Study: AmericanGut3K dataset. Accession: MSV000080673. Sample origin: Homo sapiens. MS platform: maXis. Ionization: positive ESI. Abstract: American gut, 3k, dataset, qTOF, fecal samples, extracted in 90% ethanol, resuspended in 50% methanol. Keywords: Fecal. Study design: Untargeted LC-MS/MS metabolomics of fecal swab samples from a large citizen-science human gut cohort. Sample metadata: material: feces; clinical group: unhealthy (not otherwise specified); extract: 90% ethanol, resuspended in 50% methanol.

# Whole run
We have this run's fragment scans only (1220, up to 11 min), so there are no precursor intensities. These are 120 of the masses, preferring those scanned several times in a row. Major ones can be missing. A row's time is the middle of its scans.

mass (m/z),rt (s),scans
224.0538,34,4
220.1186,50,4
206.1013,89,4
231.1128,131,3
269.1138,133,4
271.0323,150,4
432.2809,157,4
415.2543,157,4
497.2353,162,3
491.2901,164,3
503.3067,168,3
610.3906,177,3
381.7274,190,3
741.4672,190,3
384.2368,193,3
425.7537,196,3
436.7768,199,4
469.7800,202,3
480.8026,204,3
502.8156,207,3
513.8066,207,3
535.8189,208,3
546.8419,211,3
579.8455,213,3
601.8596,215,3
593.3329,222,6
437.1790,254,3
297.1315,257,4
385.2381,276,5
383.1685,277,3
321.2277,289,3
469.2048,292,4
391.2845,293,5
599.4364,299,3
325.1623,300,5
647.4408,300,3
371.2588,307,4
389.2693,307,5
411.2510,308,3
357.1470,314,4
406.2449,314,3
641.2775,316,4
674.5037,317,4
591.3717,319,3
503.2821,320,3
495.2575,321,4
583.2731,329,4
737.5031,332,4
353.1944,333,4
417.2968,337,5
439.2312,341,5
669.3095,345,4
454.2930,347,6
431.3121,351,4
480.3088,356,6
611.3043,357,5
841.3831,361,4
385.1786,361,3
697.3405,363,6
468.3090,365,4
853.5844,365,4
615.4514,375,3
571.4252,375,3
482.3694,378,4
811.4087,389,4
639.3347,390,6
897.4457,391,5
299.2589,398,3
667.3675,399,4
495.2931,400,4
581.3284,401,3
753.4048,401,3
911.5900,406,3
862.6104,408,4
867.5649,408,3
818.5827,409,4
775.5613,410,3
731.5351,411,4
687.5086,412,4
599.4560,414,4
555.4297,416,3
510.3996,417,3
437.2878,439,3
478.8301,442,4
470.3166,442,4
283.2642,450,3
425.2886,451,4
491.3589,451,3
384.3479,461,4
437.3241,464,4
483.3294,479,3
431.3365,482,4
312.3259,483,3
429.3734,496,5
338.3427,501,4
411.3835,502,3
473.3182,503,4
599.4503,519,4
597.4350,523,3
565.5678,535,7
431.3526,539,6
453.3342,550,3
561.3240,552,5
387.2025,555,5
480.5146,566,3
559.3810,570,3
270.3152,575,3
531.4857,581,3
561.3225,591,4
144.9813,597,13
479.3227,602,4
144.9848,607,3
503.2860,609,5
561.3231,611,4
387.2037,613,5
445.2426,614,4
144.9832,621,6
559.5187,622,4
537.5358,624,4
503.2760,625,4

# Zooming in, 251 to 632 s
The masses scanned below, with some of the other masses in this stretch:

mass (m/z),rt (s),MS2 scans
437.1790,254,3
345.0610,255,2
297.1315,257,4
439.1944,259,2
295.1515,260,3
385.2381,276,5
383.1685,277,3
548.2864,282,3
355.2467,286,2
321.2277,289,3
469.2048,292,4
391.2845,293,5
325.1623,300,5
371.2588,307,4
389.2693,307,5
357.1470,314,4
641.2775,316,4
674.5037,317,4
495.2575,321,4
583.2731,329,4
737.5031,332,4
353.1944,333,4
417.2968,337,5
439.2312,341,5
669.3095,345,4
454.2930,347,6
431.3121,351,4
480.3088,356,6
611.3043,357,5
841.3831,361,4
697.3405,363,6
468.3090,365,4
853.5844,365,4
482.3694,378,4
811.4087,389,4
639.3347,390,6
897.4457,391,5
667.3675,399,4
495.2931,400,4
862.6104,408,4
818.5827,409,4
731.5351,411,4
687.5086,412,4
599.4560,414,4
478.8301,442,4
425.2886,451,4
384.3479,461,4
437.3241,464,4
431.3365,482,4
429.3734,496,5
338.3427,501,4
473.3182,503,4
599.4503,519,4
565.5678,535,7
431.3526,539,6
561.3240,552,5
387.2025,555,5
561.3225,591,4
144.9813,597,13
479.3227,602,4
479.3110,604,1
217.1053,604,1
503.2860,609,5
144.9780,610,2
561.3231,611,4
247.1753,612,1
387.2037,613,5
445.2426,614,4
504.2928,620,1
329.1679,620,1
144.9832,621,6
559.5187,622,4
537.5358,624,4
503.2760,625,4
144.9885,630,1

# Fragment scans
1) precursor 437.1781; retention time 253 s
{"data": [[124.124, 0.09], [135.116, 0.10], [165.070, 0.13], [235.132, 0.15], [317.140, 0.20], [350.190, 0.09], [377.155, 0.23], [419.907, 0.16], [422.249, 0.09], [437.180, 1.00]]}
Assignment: Best ion formula, uncertain: C20H30NaO9+. A better scan would help confirm this.

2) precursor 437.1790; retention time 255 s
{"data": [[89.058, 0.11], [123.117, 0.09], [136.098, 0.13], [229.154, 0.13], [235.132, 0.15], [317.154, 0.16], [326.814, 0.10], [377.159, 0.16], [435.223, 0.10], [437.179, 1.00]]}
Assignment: The ion is C20H30NaO9+. A better scan would help confirm this.

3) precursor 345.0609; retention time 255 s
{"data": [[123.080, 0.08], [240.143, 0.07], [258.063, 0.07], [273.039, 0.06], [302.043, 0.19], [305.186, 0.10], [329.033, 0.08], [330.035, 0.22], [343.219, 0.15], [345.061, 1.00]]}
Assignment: Best ion formula, uncertain: C17H13O8+.

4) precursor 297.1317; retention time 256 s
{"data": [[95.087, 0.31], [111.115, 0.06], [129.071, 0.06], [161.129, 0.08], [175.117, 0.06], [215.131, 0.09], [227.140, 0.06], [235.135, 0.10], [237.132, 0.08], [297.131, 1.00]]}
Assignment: Best ion formula, uncertain: C13H22NaO6+. A better scan would help confirm this.

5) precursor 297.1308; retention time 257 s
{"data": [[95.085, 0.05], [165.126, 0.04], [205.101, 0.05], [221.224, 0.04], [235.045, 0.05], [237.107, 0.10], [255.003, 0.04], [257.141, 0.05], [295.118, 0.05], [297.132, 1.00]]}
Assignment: Best ion formula, uncertain: C13H22NaO6+.

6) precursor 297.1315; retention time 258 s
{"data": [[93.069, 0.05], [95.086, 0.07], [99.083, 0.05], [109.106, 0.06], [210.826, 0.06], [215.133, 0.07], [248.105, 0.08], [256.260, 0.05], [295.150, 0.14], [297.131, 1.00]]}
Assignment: The ion is C13H22NaO6+. A better scan would help confirm this.

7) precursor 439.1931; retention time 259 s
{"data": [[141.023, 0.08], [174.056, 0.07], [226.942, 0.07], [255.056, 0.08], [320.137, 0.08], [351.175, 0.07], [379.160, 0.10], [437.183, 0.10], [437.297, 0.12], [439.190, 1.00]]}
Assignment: Best ion formula, uncertain: C20H32NaO9+. A better scan would help confirm this.

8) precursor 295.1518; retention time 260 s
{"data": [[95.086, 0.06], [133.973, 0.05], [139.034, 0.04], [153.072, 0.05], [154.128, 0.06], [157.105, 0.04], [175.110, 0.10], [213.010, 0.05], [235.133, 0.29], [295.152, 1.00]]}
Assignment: Best ion formula, uncertain: C14H24NaO5+. A better scan would help confirm this. Estimated probability 0.80.
Fragment ions: 95.086: C7H11+; 175.110: C12H15O+; 235.133: C14H19O3+; 295.152: precursor

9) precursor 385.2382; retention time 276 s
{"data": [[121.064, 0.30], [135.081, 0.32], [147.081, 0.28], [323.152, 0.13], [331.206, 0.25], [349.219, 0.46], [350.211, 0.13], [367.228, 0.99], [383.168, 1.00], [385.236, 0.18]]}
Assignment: Ion C24H33O4+, likely [M+H]+ of C24H32O4; structure open. Estimated probability 0.82.
Candidates for C24H32O4 [M+H]+, with the chance of each: 39% CC(CCC(=O)O)C1CCC2C3CCC4=CC(=O)C=CC4(C)C3CC(=O)C12C; 61% none of these
Fragment ions: 121.064: C8H9O+; 135.081: C9H11O+; 147.081: C10H11O+; 331.206: C24H27O+ loss of 3 H2O; 367.228: C24H31O3+ loss of H2O; 385.236: precursor

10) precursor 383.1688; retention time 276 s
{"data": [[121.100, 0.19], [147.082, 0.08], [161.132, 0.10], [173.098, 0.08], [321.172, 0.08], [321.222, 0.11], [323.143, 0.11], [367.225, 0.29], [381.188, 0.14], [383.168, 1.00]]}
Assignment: Best ion formula, uncertain: C17H28NaO8+. A better scan would help confirm this.

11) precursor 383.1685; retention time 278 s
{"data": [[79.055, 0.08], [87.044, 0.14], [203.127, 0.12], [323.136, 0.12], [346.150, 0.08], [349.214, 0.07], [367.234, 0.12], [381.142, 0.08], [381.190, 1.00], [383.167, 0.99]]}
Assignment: Best ion formula, uncertain: C17H28NaO8+. A better scan would help confirm this.

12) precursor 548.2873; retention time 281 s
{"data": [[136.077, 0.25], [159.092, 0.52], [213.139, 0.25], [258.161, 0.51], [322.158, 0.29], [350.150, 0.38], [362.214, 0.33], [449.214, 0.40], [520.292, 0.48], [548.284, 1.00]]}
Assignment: Best ion formula, uncertain: C30H38N5O5+. Estimated probability 0.59.
Fragment ions: 159.092: C10H11N2+; 213.139: C14H17N2+; 322.158: C24H20N+; 350.150: C20H20N3O3+; 520.292: C29H38N5O4+ loss of CO; 548.284: precursor

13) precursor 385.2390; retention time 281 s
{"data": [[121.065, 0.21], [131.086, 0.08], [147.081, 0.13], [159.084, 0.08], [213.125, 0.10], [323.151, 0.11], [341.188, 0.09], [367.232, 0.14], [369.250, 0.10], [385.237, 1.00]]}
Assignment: The ion is C24H33O4+. A better scan would help confirm this.

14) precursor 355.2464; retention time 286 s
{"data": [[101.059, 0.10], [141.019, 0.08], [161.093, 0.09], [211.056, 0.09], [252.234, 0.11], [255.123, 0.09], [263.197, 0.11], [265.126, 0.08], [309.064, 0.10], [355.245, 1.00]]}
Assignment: Best ion formula, uncertain: C18H36NaO5+. Another ion of the same compound would help confirm this.

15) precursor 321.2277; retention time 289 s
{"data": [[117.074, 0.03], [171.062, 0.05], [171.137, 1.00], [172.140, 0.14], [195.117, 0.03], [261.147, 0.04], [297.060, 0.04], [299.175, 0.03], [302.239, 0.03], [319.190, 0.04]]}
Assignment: [M+H]+ of C16H32O6, probably 2-[2-[2-(2-hydroxyethoxy)ethoxy]ethoxy]ethyl octanoate, CCCCCCCC(=O)OCCOCCOCCOCCO. Estimated probability 0.74. Likely class: Fatty Acyls. A better scan would help confirm this.
Candidates for C16H32O6 [M+H]+, with the chance of each: 74% 2-[2-[2-(2-hydroxyethoxy)ethoxy]ethoxy]ethyl octanoate, CCCCCCCC(=O)OCCOCCOCCOCCO; 26% none of these
Fragment ions: 171.137: C10H19O2+ (*CCOC(=O)CCCCCCC)

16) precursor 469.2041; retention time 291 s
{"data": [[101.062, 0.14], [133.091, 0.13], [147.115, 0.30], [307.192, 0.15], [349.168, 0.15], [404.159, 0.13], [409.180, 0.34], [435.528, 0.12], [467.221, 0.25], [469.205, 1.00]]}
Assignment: Best ion formula, uncertain: C21H34NaO10+. A better scan would help confirm this.

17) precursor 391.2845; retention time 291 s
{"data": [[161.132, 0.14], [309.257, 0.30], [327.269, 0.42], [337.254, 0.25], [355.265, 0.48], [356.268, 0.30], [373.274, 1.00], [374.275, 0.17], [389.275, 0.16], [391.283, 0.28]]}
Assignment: Tentatively 12-Ketolithocholic acid, CC(CCC(=O)O)C1CCC2C3CCC4CC(O)CCC4(C)C3CC(=O)C12C or a related isomer (C24H38O4, [M+H]+). Estimated probability 0.51. Likely class: Steroids and steroid derivatives.
Candidates for C24H38O4 [M+H]+, with the chance of each: 12% 12-Ketolithocholic acid, CC(CCC(=O)O)C1CCC2C3CCC4CC(O)CCC4(C)C3CC(=O)C12C; 8% 3beta-Hydroxy-11-oxo-5beta-cholan-24-oic Acid, CC(CCC(=O)O)C1CCC2C3CCC4CC(O)CCC4(C)C3C(=O)CC12C; 4% CC(CCC(=O)O)C1CCC2C3CCC4CCCCC4(C)C3C(=O)C(O)C12C; 4% 3a,7k-chenodeoxy-cholic-acid, CC(CCC(=O)O)C1CCC2C3C(=O)CC4CC(O)CCC4(C)C3CCC12C; 72% none of these
Fragment ions: 161.132: C12H17+; 309.257: C23H33+; 327.269: C23H35O+ loss of CH2O2 + H2O; 337.254: C24H33O+ loss of 3 H2O; 356.268: C24H36O2+•; 373.274: C24H37O3+ loss of H2O; 391.283: precursor

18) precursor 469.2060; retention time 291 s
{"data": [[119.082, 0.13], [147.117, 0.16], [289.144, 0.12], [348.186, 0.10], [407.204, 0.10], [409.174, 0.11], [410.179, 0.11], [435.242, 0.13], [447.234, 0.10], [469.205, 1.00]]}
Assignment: Best ion formula, uncertain: C21H34NaO10+. A better scan would help confirm this.

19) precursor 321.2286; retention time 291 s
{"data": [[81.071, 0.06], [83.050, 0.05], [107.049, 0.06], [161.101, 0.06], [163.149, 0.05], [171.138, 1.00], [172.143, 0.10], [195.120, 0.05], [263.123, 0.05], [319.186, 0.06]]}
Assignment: [M+H]+ of C16H32O6, probably 2-[2-[2-(2-hydroxyethoxy)ethoxy]ethoxy]ethyl octanoate, CCCCCCCC(=O)OCCOCCOCCOCCO. Estimated probability 0.74. Likely class: Fatty Acyls. A better scan would help confirm this.
Candidates for C16H32O6 [M+H]+, with the chance of each: 74% 2-[2-[2-(2-hydroxyethoxy)ethoxy]ethoxy]ethyl octanoate, CCCCCCCC(=O)OCCOCCOCCOCCO; 26% none of these
Fragment ions: 107.049: C7H7O+; 163.149: C12H19+; 171.138: C10H19O2+ (*CCOC(=O)CCCCCCC)

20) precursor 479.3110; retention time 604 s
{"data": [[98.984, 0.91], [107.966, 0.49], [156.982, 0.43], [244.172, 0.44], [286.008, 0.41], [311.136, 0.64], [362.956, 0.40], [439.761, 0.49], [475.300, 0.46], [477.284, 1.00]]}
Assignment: Best ion formula, uncertain: C24H48O7P+. A better scan would help confirm this.

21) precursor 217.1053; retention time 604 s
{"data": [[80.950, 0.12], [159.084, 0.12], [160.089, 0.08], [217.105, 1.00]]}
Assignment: Likely inorganic or metal-containing ion. A better scan would help confirm this. Estimated probability 0.74.

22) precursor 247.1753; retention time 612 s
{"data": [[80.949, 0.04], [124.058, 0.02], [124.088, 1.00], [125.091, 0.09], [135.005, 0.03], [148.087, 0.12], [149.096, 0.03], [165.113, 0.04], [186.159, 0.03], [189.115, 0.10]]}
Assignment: Candidate ion formulas, none certain: C10H23N4O3+ 0.09. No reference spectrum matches.

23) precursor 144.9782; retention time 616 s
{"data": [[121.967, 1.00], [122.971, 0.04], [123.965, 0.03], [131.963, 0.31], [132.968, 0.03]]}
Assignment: Likely inorganic or metal-containing ion. Estimated probability 0.80.

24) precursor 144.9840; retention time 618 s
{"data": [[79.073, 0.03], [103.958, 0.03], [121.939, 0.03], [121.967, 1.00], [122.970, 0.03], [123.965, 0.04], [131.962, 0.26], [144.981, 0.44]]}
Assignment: Best ion formula, uncertain: C5H2N2NaS+. A better scan would help confirm this. Some main peaks are unassigned, so the spectrum may be mixed.

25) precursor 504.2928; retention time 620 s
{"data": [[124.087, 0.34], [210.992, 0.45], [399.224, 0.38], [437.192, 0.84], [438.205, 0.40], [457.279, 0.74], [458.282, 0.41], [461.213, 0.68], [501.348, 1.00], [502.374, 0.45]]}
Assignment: Best ion formula, uncertain: C26H43NNaO7+. A better scan would help confirm this.

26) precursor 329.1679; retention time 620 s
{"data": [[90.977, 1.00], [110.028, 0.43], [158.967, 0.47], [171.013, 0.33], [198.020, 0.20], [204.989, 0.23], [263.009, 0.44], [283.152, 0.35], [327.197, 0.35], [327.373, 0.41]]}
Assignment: Best ion formula, uncertain: C19H25N2OS+.

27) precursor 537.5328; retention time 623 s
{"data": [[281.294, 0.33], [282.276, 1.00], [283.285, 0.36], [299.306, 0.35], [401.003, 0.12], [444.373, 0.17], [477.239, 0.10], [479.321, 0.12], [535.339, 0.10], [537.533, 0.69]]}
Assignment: The ion is C34H69N2O2+. A better scan would help confirm this.

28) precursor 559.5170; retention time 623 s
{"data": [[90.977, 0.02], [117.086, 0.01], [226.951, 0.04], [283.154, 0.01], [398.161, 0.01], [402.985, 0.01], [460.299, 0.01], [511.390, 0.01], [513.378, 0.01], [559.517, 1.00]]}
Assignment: Best ion formula, uncertain: C34H68N2NaO2+. Another ion of the same compound would help confirm this.

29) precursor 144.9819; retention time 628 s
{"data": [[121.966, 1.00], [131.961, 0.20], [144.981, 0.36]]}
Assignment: Likely inorganic or metal-containing ion. Estimated probability 0.80.

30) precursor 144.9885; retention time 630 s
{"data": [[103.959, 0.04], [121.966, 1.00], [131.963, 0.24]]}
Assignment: Likely inorganic or metal-containing ion. Estimated probability 0.80.

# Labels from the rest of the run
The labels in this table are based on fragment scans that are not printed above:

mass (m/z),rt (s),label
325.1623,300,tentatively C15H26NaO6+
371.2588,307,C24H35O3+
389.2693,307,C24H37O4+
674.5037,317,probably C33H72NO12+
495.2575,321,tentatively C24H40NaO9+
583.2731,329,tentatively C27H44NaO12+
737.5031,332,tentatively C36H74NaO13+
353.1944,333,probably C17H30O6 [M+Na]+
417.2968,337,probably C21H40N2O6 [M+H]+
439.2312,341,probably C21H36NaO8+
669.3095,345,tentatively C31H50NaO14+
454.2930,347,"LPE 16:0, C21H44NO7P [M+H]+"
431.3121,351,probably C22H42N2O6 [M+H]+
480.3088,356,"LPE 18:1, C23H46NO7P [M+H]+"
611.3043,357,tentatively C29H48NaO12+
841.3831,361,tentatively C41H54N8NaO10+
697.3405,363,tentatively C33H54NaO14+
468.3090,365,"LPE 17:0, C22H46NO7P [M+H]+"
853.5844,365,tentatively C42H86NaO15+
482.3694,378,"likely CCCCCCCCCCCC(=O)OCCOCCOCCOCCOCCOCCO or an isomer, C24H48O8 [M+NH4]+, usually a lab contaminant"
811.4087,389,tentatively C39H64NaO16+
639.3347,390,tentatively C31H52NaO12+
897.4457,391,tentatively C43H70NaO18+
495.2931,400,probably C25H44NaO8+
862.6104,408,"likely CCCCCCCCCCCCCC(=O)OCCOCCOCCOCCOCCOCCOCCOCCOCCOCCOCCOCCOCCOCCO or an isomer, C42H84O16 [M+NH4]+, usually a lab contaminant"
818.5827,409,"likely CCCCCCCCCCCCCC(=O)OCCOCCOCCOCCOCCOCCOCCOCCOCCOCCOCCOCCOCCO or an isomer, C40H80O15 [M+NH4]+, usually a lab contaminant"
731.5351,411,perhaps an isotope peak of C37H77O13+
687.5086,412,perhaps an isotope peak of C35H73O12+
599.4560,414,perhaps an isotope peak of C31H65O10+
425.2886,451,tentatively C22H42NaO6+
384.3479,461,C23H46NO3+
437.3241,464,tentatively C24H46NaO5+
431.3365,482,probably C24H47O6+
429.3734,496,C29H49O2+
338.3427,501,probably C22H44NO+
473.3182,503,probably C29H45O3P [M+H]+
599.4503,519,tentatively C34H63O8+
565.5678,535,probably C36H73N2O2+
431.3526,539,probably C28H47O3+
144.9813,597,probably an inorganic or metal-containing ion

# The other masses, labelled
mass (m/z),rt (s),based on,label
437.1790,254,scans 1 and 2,tentatively C20H30NaO9+
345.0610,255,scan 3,tentatively C17H13O8+
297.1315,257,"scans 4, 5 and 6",tentatively C13H22NaO6+
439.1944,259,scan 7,tentatively C20H32NaO9+
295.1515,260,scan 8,tentatively C14H24NaO5+
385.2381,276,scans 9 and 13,probably C24H32O4 [M+H]+
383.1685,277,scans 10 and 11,tentatively C17H28NaO8+
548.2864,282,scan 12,tentatively C30H38N5O5+
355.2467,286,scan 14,tentatively C18H36NaO5+
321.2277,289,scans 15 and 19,"likely 2-[2-[2-(2-hydroxyethoxy)ethoxy]ethoxy]ethyl octanoate, C16H32O6 [M+H]+, usually a lab contaminant"
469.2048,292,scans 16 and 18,tentatively C21H34NaO10+
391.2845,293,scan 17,"tentatively 12-Ketolithocholic acid or an isomer, C24H38O4 [M+H]+"
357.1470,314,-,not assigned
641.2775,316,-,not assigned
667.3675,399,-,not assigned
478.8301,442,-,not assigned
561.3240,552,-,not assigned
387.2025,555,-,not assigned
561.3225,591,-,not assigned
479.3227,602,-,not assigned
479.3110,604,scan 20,tentatively C24H48O7P+
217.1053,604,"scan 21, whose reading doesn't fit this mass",not assigned
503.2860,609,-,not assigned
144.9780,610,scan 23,probably an inorganic or metal-containing ion
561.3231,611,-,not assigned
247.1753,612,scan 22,not assigned
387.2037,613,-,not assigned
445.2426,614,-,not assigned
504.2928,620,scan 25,tentatively C26H43NNaO7+
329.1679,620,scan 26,tentatively C19H25N2OS+
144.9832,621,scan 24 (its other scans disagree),tentatively C5H2N2NaS+ (the spectrum may be mixed)
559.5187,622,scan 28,tentatively C34H68N2NaO2+
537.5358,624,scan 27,probably C34H69N2O2+
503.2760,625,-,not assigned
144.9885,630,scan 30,probably an inorganic or metal-containing ion